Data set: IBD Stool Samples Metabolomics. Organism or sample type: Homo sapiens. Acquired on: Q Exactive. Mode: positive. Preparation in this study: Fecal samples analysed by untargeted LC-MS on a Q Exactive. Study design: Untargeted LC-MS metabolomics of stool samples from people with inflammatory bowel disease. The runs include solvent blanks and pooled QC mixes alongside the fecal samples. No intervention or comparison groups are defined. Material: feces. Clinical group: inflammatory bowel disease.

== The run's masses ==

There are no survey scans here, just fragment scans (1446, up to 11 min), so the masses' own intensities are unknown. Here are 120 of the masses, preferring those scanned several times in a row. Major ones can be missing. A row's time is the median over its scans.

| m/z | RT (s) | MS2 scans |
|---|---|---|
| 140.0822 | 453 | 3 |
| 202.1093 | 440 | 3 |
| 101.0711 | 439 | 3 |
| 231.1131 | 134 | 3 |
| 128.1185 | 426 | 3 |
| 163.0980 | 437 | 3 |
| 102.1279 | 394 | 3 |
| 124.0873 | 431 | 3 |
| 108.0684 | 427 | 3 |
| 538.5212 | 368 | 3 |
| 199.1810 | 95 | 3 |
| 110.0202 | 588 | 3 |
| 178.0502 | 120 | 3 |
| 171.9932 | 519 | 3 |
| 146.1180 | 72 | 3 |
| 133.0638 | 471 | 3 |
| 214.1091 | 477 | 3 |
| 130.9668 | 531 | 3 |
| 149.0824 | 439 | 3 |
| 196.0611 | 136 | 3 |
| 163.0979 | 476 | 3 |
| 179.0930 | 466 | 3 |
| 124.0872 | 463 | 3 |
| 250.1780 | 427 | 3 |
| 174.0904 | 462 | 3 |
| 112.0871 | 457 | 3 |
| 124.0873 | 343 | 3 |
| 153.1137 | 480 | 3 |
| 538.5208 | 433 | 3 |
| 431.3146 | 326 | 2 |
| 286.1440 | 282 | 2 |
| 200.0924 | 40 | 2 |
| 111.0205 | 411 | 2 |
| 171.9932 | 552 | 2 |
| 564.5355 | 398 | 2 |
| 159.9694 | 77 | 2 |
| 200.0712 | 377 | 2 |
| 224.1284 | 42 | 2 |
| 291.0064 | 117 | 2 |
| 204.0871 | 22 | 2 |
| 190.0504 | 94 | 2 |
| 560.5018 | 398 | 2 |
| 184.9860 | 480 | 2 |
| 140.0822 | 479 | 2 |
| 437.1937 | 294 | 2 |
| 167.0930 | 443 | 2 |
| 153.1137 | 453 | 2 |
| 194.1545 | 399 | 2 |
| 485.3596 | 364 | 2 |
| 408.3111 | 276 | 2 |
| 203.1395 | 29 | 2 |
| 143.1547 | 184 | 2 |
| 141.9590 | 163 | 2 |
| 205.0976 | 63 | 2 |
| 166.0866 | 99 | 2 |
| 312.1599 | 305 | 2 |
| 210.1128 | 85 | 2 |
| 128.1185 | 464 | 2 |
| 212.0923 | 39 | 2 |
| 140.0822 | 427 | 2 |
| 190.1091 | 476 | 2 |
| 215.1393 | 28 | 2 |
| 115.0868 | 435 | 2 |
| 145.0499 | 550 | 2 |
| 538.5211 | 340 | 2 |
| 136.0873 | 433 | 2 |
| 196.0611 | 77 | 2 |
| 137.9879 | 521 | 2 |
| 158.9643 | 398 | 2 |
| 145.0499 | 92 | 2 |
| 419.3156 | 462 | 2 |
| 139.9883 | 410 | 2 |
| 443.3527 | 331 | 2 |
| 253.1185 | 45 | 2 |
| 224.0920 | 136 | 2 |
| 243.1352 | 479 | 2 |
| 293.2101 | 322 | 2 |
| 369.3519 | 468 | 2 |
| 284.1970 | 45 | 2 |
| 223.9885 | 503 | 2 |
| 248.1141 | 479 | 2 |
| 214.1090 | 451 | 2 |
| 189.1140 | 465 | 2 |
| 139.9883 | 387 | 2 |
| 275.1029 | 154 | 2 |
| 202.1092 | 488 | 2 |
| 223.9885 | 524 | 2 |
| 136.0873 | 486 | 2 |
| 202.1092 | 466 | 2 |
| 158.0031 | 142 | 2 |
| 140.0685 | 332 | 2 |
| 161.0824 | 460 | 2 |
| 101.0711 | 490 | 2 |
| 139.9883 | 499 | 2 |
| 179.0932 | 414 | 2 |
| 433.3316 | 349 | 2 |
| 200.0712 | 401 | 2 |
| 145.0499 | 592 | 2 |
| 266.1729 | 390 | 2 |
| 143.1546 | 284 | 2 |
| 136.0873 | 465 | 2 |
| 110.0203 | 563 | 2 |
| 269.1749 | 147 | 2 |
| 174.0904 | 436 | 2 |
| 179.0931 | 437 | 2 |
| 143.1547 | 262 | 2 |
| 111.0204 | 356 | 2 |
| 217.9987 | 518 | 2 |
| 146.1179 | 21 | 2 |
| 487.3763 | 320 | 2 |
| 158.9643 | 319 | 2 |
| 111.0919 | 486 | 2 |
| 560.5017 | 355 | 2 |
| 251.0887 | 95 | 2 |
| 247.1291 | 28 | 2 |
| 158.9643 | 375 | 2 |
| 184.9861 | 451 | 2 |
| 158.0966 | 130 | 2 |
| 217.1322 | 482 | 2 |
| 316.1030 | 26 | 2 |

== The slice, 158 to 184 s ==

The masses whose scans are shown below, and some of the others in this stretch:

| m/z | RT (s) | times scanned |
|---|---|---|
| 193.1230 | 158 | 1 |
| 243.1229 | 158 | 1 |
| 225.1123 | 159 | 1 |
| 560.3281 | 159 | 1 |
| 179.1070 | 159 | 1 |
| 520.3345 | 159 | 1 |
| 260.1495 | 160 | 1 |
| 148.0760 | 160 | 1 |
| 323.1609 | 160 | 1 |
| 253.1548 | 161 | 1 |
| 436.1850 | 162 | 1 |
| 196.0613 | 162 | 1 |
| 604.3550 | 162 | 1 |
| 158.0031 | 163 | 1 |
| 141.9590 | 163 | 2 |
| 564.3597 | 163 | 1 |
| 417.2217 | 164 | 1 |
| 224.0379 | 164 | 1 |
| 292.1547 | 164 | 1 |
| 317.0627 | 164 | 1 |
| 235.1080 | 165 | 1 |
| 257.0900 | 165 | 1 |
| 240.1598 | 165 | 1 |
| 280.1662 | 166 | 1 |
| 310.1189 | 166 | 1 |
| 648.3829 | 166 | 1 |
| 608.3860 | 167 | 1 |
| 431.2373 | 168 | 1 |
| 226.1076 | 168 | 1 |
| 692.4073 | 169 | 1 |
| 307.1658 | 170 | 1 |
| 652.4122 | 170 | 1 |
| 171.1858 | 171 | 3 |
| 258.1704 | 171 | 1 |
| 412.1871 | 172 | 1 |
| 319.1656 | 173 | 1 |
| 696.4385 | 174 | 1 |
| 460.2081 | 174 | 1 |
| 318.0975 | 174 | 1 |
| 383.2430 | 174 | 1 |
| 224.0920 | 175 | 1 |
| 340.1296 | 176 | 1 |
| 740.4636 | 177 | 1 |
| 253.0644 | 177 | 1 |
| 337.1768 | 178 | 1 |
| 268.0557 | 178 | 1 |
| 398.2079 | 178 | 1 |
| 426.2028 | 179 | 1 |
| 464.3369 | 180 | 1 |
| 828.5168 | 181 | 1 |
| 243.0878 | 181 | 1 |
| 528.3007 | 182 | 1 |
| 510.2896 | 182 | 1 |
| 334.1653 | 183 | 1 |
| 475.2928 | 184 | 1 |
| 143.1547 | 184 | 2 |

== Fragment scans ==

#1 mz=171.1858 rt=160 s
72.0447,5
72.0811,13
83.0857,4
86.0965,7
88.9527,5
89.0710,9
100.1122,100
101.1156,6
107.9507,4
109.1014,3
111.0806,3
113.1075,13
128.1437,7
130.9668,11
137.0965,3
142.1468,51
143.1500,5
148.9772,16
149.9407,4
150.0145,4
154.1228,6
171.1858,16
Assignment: C10H23N2+; most likely C10H22N2 as [M+H]+. No structure assigned. Estimated probability 0.88.
Peak assignments: 72.0811 C4H10N+ (C6H13N lost); 86.0965 C5H12N+ (C5H11N lost); 100.1122 C6H14N+ (C4H9N lost); 113.1075 C6H13N2+ (C4H10 lost); 128.1437 C8H18N+ (C2H5N lost); 171.1858 C10H23N2+ (precursor)
Candidates for C10H22N2 [M+H]+, with the chance of each: N,N,N',N'-tetraethylethene-1,2-diamine, CCN(C=CN(CC)CC)CC: 17%; other: 83%

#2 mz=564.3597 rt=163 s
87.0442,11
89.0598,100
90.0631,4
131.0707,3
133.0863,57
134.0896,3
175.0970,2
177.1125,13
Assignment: C24H50O13, seen as [M+NH4]+. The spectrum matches dodecaethylene glycol, OCCOCCOCCOCCOCCOCCOCCOCCOCCOCCOCCOCCO (MSI level 2).
Peak assignments: 87.0442 C4H7O2+; 89.0598 C4H9O2+; 131.0707 C6H11O3+; 133.0863 C6H13O3+; 175.0970 C8H15O4+; 177.1125 C8H17O4+

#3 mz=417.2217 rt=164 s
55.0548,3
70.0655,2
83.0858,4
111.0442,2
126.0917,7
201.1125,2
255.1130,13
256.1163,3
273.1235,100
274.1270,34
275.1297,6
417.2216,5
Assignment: By mass alone: 126.0917 C7H12NO+. Formula candidates: C23H33N2O3S+ 0.20.

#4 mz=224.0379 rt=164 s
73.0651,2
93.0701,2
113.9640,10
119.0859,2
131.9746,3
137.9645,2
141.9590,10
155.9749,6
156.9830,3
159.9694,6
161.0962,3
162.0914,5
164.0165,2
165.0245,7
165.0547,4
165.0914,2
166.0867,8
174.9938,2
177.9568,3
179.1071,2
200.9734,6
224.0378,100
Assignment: Losses from the precursor: C2H4O2 to 164.0165, C5H8 to 155.9749. By mass alone: 93.0701 C7H9+.

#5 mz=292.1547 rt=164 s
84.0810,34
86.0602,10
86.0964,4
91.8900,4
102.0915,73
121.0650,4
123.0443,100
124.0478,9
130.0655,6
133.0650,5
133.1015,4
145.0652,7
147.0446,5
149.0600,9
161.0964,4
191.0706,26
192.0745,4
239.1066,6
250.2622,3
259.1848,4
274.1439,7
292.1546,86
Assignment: The ion is C16H22NO4+. Estimated probability 0.99.
Peak assignments: 84.0810 C5H10N+; 86.0602 C4H8NO+; 102.0915 C5H12NO+ (C11H10O3 lost); 121.0650 C8H9O+ (C8H13NO3 lost); 123.0443 C7H7O2+ (C9H15NO2 lost); 130.0655 C9H8N+ (C7H14O4 lost); 133.0650 C9H9O+ (C7H13NO3 lost); 145.0652 C10H9O+ (C6H13NO3 lost); 147.0446 C9H7O2+ (C7H15NO2 lost); 149.0600 C9H9O2+ (C7H13NO2 lost); 191.0706 C11H11O3+ (C5H11NO lost); 239.1066 C16H15O2+ (2 H2O + NH3 lost); 274.1439 C16H20NO3+ (H2O lost); 292.1546 C16H22NO4+ (precursor)

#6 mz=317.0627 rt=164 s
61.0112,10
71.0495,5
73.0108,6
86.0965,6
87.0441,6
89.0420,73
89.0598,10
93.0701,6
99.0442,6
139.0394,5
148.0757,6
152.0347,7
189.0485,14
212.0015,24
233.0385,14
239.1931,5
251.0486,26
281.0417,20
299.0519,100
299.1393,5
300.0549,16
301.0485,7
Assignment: Tentative composition C12H17N2O4S2+. Estimated probability 0.55.
Peak assignments: 61.0112 C2H5S+; 71.0495 C4H7O+; 73.0108 C3H5S+; 86.0965 C5H12N+; 87.0441 C4H7O2+; 89.0420 C4H9S+; 89.0598 C4H9O2+; 93.0701 C7H9+; 99.0442 C5H7O2+; 139.0394 C7H7O3+ (C5H10N2OS2 lost); 148.0757 C9H10NO+ (C3H7NO3S2 lost); 152.0347 C7H6NO3+ (C5H11NOS2 lost); 189.0485 C10H9N2S+; 212.0015 C8H6NO4S+ (C4H11NS lost); 233.0385 C11H9N2O2S+; 251.0486 C11H11N2O3S+; 281.0417 C12H13N2O2S2+ (2 H2O lost); 299.0519 C12H15N2O3S2+ (H2O lost)

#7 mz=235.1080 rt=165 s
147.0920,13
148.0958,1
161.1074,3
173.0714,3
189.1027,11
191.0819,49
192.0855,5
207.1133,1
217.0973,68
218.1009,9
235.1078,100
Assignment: The ion is C12H15N2O3+. Estimated probability 1.00.
Peak assignments: 147.0920 C9H11N2+ (C3H4O3 lost); 161.1074 C10H13N2+ (C2H2O3 lost); 189.1027 C11H13N2O+ (CH2O2 lost); 191.0819 C10H11N2O2+ (C2H4O lost); 217.0973 C12H13N2O2+ (H2O lost); 235.1078 C12H15N2O3+ (precursor)

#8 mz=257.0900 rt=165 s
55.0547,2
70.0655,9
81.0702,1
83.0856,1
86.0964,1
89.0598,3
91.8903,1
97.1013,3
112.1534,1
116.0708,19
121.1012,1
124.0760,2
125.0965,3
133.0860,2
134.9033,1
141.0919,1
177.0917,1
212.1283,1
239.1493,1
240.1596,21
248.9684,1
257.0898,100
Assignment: The ion is C12H14N2NaO3+. This ion alone may not settle the call. Estimated probability 0.98.
Peak assignments: 55.0547 C4H7+; 70.0655 C4H8N+ (C8H6NNaO3 lost); 81.0702 C6H9+ (C6H5N2NaO3 lost); 83.0856 C6H11+ (C6H3N2NaO3 lost); 116.0708 C5H10NO2+ (C7H4NNaO lost); 124.0760 C7H10NO+ (C5H4NNaO2 lost); 125.0965 C8H13O+ (C4HN2NaO2 lost); 257.0898 C12H14N2NaO3+ (precursor)

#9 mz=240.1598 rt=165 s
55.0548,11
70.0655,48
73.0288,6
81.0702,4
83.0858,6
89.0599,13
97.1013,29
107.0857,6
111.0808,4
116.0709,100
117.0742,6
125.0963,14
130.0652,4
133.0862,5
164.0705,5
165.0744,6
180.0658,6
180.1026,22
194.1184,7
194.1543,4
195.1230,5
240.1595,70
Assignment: The ion is C13H22NO3+. Estimated probability 1.00. Class: Carboxylic acids and derivatives.
Peak assignments: 55.0548 C4H7+ (C9H15NO3 lost); 70.0655 C4H8N+ (C9H14O3 lost); 73.0288 C3H5O2+ (C10H17NO lost); 81.0702 C6H9+ (C7H13NO3 lost); 83.0858 C6H11+ (C7H11NO3 lost); 97.1013 C7H13+ (C6H9NO3 lost); 107.0857 C8H11+ (C5H11NO3 lost); 116.0709 C5H10NO2+ (C8H12O lost); 125.0963 C8H13O+ (C5H9NO2 lost); 180.1026 C10H14NO2+ (C3H8O lost); 194.1184 C11H16NO2+ (C2H6O lost); 194.1543 C12H20NO+ (CH2O2 lost); 240.1595 C13H22NO3+ (precursor)

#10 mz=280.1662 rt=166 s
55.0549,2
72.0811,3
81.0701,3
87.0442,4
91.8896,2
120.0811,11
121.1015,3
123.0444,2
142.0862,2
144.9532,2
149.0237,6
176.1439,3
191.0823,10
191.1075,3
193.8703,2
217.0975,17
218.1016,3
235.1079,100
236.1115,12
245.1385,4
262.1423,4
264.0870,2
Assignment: C14H22N3O3+; most likely C14H18N2O3 as [M+NH4]+. No structure assigned. Estimated probability 0.70.
Peak assignments: 120.0811 C8H10N+ (C6H12N2O3 lost); 149.0237 C8H5O3+ (C6H17N3 lost); 191.0823 C10H11N2O2+ (C4H11NO lost); 217.0975 C12H13N2O2+; 235.1079 C12H15N2O3+ (C2H7N lost)

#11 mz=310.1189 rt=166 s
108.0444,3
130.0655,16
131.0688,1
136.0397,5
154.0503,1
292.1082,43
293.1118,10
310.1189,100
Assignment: C17H16N3O3+; most likely C17H15N3O3 as [M+H]+. No structure assigned. Estimated probability 0.78.
Peak assignments: 108.0444 C6H6NO+; 130.0655 C9H8N+ (C8H8N2O3 lost); 136.0397 C7H6NO2+ (C10H10N2O lost); 292.1082 C17H14N3O2+ (H2O lost); 310.1189 C17H16N3O3+ (precursor)

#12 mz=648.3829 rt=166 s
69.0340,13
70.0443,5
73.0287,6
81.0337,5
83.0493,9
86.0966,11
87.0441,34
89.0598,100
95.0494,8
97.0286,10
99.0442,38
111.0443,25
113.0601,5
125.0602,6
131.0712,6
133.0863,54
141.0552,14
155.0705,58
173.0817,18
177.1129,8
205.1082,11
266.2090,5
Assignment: C28H58NO15+; most likely C28H54O15 as [M+NH4]+. No structure assigned. This scan alone may not settle the call. Estimated probability 0.75.
Peak assignments: 69.0340 C4H5O+; 73.0287 C3H5O2+; 81.0337 C5H5O+; 83.0493 C5H7O+; 87.0441 C4H7O2+; 89.0598 C4H9O2+; 95.0494 C6H7O+; 97.0286 C5H5O2+; 99.0442 C5H7O2+; 111.0443 C6H7O2+; 113.0601 C6H9O2+; 125.0602 C7H9O2+; 131.0712 C6H11O3+; 133.0863 C6H13O3+; 141.0552 C7H9O3+; 155.0705 C8H11O3+; 173.0817 C8H13O4+; 177.1129 C8H17O4+; 205.1082 C9H17O5+

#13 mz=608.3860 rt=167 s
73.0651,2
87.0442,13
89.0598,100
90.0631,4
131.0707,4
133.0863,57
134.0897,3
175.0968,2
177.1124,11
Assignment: Level 3: C26H54O14 | [M+NH4]+ | HO-PEG13-OH or isomer | OCCOCCOCCOCCOCCOCCOCCOCCOCCOCCOCCOCCOCCO.
Peak assignments: 73.0651 C4H9O+; 87.0442 C4H7O2+; 89.0598 C4H9O2+; 133.0863 C6H13O3+; 177.1124 C8H17O4+

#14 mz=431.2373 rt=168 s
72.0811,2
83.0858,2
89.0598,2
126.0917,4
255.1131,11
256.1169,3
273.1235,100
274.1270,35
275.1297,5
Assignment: Tentative composition C23H32N3O5+. What was isolated is the M+1 isotope of that ion. Estimated probability 0.51.

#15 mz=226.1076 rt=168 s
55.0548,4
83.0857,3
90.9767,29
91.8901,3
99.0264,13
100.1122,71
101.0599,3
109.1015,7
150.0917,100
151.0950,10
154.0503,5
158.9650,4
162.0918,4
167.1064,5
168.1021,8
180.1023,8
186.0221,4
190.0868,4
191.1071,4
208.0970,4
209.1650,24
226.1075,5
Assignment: C11H16NO4+; most likely C11H15NO4 as [M+H]+. No structure assigned.

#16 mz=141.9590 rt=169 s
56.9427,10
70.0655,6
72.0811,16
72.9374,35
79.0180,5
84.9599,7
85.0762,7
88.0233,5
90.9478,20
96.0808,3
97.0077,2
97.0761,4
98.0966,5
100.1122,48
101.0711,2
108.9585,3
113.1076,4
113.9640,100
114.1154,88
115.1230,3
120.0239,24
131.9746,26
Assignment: Likely inorganic or metal-containing ion. Estimated probability 0.80.

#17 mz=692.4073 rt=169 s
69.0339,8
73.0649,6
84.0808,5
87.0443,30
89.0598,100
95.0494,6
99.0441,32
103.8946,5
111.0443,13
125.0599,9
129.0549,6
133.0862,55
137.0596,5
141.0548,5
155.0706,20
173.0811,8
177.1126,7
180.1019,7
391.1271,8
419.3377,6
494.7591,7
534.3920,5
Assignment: C30H62NO16+; most likely C30H58O16 as [M+NH4]+. No structure assigned. Estimated probability 0.93.
Peak assignments: 69.0339 C4H5O+; 73.0649 C4H9O+; 87.0443 C4H7O2+; 89.0598 C4H9O2+; 95.0494 C6H7O+; 99.0441 C5H7O2+; 111.0443 C6H7O2+; 125.0599 C7H9O2+; 129.0549 C6H9O3+; 133.0862 C6H13O3+; 137.0596 C8H9O2+; 141.0548 C7H9O3+; 155.0706 C8H11O3+; 173.0811 C8H13O4+; 177.1126 C8H17O4+; 180.1019 C10H14NO2+; 419.3377 C23H47O6+

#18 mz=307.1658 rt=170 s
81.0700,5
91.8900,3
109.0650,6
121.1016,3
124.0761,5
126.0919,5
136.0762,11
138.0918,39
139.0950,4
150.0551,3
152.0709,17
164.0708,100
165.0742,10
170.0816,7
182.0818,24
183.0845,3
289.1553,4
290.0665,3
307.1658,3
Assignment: The ion is C16H23N2O4+. Estimated probability 0.99.
Peak assignments: 81.0700 C6H9+; 109.0650 C7H9O+ (C9H14N2O3 lost); 124.0761 C7H10NO+ (C9H13NO3 lost); 126.0919 C7H12NO+ (C9H11NO3 lost); 136.0762 C8H10NO+ (C8H13NO3 lost); 138.0918 C8H12NO+ (C8H11NO3 lost); 152.0709 C8H10NO2+ (C8H13NO2 lost); 164.0708 C9H10NO2+ (C7H13NO2 lost); 170.0816 C8H12NO3+ (C8H11NO lost); 182.0818 C9H12NO3+ (C7H11NO lost); 307.1658 C16H23N2O4+ (precursor)

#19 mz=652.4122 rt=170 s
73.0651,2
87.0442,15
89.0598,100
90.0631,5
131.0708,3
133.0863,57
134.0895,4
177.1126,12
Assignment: Level 3: C28H58O15 | [M+NH4]+ | HO-PEG14-OH or isomer | OCCOCCOCCOCCOCCOCCOCCOCCOCCOCCOCCOCCOCCOCCO.
Peak assignments: 73.0651 C4H9O+; 87.0442 C4H7O2+; 89.0598 C4H9O2+; 131.0708 C6H11O3+; 133.0863 C6H13O3+; 177.1126 C8H17O4+

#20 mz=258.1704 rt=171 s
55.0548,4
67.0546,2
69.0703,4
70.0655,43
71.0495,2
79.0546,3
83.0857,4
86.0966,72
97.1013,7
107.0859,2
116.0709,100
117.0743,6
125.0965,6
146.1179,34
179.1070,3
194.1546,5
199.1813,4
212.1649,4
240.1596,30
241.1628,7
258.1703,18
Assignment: C13H24NO4+; most likely C13H23NO4 as [M+H]+. No structure assigned. Estimated probability 0.98. Class: Carboxylic acids and derivatives.
Peak assignments: 55.0548 C4H7+; 70.0655 C4H8N+ (C9H16O4 lost); 86.0966 C5H12N+ (C8H12O4 lost); 97.1013 C7H13+ (C6H11NO4 lost); 116.0709 C5H10NO2+ (C8H14O2 lost); 125.0965 C8H13O+ (C5H11NO3 lost); 146.1179 C7H16NO2+ (C6H8O2 lost); 194.1546 C12H20NO+ (CH2O2 + H2O lost); 240.1596 C13H22NO3+ (H2O lost); 258.1703 C13H24NO4+ (precursor)
Candidates for C13H23NO4 [M+H]+, with the chance of each: CCCCCC(O)CC(=O)N1CCCC1C(=O)O (in silico): 15%; other: 85%

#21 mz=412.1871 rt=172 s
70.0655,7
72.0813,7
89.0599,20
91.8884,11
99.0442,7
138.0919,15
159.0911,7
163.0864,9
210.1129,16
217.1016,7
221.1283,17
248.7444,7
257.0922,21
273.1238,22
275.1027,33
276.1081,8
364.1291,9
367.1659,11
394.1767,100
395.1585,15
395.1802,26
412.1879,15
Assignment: The ion is C22H26N3O5+. Estimated probability 0.96.
Peak assignments: 70.0655 C4H8N+; 72.0813 C4H10N+; 99.0442 C5H7O2+; 138.0919 C8H12NO+; 159.0911 C10H11N2+; 163.0864 C9H11N2O+; 210.1129 C11H16NO3+; 217.1016 C17H13+ (C5H13N3O5 lost); 221.1283 C12H17N2O2+ (C10H9NO3 lost); 257.0922 C14H13N2O3+ (C8H13NO2 lost); 273.1238 C15H17N2O3+ (C7H9NO2 lost); 275.1027 C14H15N2O4+ (C8H11NO lost); 364.1291 C20H18N3O4+; 367.1659 C21H23N2O4+ (CH3NO lost); 394.1767 C22H24N3O4+ (H2O lost); 412.1879 C22H26N3O5+ (precursor)

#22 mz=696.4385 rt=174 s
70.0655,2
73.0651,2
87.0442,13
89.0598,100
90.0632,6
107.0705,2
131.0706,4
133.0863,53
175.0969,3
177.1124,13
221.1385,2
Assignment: [M+NH4]+ of C30H62O16, probably HO-PEG15-OH, OCCOCCOCCOCCOCCOCCOCCOCCOCCOCCOCCOCCOCCOCCOCCO. Estimated probability 0.88. Class: Organooxygen compounds.
Peak assignments: 87.0442 C4H7O2+; 89.0598 C4H9O2+; 131.0706 C6H11O3+; 133.0863 C6H13O3+; 177.1124 C8H17O4+
Candidates for C30H62O16 [M+NH4]+, with the chance of each: HO-PEG15-OH, OCCOCCOCCOCCOCCOCCOCCOCCOCCOCCOCCOCCOCCOCCOCCO: 88%; other: 12%

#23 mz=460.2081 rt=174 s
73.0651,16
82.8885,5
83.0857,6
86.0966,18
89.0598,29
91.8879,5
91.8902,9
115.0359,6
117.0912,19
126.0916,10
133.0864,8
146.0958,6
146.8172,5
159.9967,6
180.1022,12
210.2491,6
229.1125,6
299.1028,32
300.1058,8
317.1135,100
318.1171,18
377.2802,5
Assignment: Tentative composition C23H30N3O7+. This scan alone may not settle the call. Estimated probability 0.72.
Peak assignments: 73.0651 C4H9O+; 83.0857 C6H11+; 86.0966 C5H12N+; 89.0598 C4H9O2+; 117.0912 C6H13O2+; 126.0916 C7H12NO+; 133.0864 C6H13O3+; 146.0958 C10H12N+; 180.1022 C10H14NO2+; 299.1028 C16H15N2O4+ (C7H15NO3 lost); 317.1135 C16H17N2O5+ (C7H13NO2 lost)

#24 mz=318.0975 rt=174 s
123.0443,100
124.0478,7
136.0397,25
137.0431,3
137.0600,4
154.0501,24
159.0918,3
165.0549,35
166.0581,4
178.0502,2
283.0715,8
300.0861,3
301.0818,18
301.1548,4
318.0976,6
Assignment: C16H16NO6+; most likely C16H15NO6 as [M+H]+. No structure assigned. Estimated probability 1.00.
Peak assignments: 123.0443 C7H7O2+ (C9H9NO4 lost); 136.0397 C7H6NO2+ (C9H10O4 lost); 137.0600 C8H9O2+ (C8H7NO4 lost); 154.0501 C7H8NO3+ (C9H8O3 lost); 165.0549 C9H9O3+ (C7H7NO3 lost); 318.0976 C16H16NO6+ (precursor)
Candidates for C16H15NO6 [M+H]+, with the chance of each: O=C(CCc1ccc(O)c(O)c1)Nc1ccc(O)cc1C(=O)O: 15%; other: 85%

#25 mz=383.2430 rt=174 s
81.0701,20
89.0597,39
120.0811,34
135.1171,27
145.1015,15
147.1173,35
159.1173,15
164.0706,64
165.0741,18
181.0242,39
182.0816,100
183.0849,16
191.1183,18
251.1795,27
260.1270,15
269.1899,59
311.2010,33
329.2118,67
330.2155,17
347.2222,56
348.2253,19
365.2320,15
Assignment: Losses from the precursor: H2O to 365.2320, 2 H2O to 347.2222, 3 H2O to 329.2118. By mass alone: 159.1173 C12H15+, 147.1173 C11H15+, 145.1015 C11H13+, 135.1171 C10H15+, 120.0811 C8H10N+, 89.0597 C4H9O2+, 81.0701 C6H9+. Possible markers: 120.0811 (phenylalanine immonium), 89.0597 (polyethylene glycol unit).

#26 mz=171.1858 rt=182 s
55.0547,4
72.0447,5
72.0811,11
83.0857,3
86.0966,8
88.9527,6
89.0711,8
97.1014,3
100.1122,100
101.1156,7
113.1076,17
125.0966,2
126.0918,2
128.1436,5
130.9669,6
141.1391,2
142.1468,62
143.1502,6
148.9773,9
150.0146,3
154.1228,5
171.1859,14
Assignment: C10H23N2+; most likely C10H22N2 as [M+H]+. No structure assigned. Estimated probability 0.88.
Peak assignments: 72.0811 C4H10N+ (C6H13N lost); 86.0966 C5H12N+ (C5H11N lost); 100.1122 C6H14N+ (C4H9N lost); 113.1076 C6H13N2+ (C4H10 lost); 128.1436 C8H18N+ (C2H5N lost); 171.1859 C10H23N2+ (precursor)
Candidates for C10H22N2 [M+H]+, with the chance of each: N,N,N',N'-tetraethylethene-1,2-diamine, CCN(C=CN(CC)CC)CC: 17%; other: 83%

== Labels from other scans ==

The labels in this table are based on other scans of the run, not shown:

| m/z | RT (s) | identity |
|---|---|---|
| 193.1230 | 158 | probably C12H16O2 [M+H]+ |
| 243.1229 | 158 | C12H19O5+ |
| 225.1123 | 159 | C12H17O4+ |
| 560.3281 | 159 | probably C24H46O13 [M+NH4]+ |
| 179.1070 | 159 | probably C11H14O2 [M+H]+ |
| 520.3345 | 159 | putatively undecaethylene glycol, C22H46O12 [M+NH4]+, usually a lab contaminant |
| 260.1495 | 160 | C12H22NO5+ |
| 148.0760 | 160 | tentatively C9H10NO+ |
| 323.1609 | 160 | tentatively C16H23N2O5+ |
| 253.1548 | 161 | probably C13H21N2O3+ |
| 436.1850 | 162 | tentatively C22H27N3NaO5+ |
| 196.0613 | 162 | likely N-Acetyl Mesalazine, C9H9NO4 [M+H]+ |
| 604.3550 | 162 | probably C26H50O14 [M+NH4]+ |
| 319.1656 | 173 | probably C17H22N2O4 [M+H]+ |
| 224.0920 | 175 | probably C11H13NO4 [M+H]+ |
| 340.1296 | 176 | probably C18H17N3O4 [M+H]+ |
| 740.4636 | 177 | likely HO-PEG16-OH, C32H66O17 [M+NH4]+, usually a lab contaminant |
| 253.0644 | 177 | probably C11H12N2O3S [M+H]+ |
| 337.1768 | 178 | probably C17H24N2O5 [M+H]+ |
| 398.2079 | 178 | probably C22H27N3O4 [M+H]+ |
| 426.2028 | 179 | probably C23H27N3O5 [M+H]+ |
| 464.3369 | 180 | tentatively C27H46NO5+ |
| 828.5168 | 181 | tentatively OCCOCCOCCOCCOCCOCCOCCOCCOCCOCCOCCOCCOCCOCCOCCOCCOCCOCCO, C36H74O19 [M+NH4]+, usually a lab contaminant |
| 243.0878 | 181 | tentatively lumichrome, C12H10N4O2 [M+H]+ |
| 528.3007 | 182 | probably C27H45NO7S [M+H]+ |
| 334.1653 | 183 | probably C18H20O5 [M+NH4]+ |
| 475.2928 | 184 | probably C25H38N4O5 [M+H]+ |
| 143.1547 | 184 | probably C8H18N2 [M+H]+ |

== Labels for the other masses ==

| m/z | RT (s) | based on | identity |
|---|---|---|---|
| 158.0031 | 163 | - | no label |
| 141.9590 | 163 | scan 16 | probably an inorganic or metal-containing ion |
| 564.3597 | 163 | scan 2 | putatively dodecaethylene glycol, C24H50O13 [M+NH4]+, usually a lab contaminant |
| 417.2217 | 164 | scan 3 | no label |
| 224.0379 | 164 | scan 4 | no label |
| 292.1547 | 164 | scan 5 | C16H22NO4+ |
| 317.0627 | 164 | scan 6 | tentatively C12H17N2O4S2+ |
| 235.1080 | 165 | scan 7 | C12H15N2O3+ |
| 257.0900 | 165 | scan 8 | probably C12H14N2NaO3+ |
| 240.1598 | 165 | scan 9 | C13H22NO3+ |
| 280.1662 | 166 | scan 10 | probably C14H18N2O3 [M+NH4]+ |
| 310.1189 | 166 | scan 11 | probably C17H15N3O3 [M+H]+ |
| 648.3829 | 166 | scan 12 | probably C28H54O15 [M+NH4]+ |
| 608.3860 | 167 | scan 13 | tentatively HO-PEG13-OH or an isomer, C26H54O14 [M+NH4]+, usually a lab contaminant |
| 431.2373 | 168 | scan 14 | perhaps an isotope peak of C23H32N3O5+ |
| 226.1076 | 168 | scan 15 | probably C11H15NO4 [M+H]+ |
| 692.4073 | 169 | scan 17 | probably C30H58O16 [M+NH4]+ |
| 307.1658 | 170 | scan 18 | C16H23N2O4+ |
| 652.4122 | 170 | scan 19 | tentatively HO-PEG14-OH or an isomer, C28H58O15 [M+NH4]+, usually a lab contaminant |
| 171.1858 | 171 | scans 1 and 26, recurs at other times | probably C10H22N2 [M+H]+ (perhaps background, or a peak's tail) |
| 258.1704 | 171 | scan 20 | probably C13H23NO4 [M+H]+ |
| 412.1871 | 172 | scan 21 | C22H26N3O5+ |
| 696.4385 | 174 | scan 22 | likely HO-PEG15-OH, C30H62O16 [M+NH4]+, usually a lab contaminant |
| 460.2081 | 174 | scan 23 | tentatively C23H30N3O7+ |
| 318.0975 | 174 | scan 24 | probably C16H15NO6 [M+H]+ |
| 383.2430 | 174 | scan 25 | no label |
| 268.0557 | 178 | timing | probably [M+2Na-H]+ of the molecule that gives 224.0920 (C11H13NO4) |
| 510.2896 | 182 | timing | probably [M+H-H2O]+ of the molecule that gives 528.3007 (C27H45NO7S) |

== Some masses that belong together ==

- At 175 s, 2 masses probably come from one molecule, C11H13NO4: 224.0920 [M+H]+ and 268.0557 [M+2Na-H]+.
- At 182 s, 2 masses probably come from one molecule, C27H45NO7S: 528.3007 [M+H]+ and 510.2896 [M+H-H2O]+.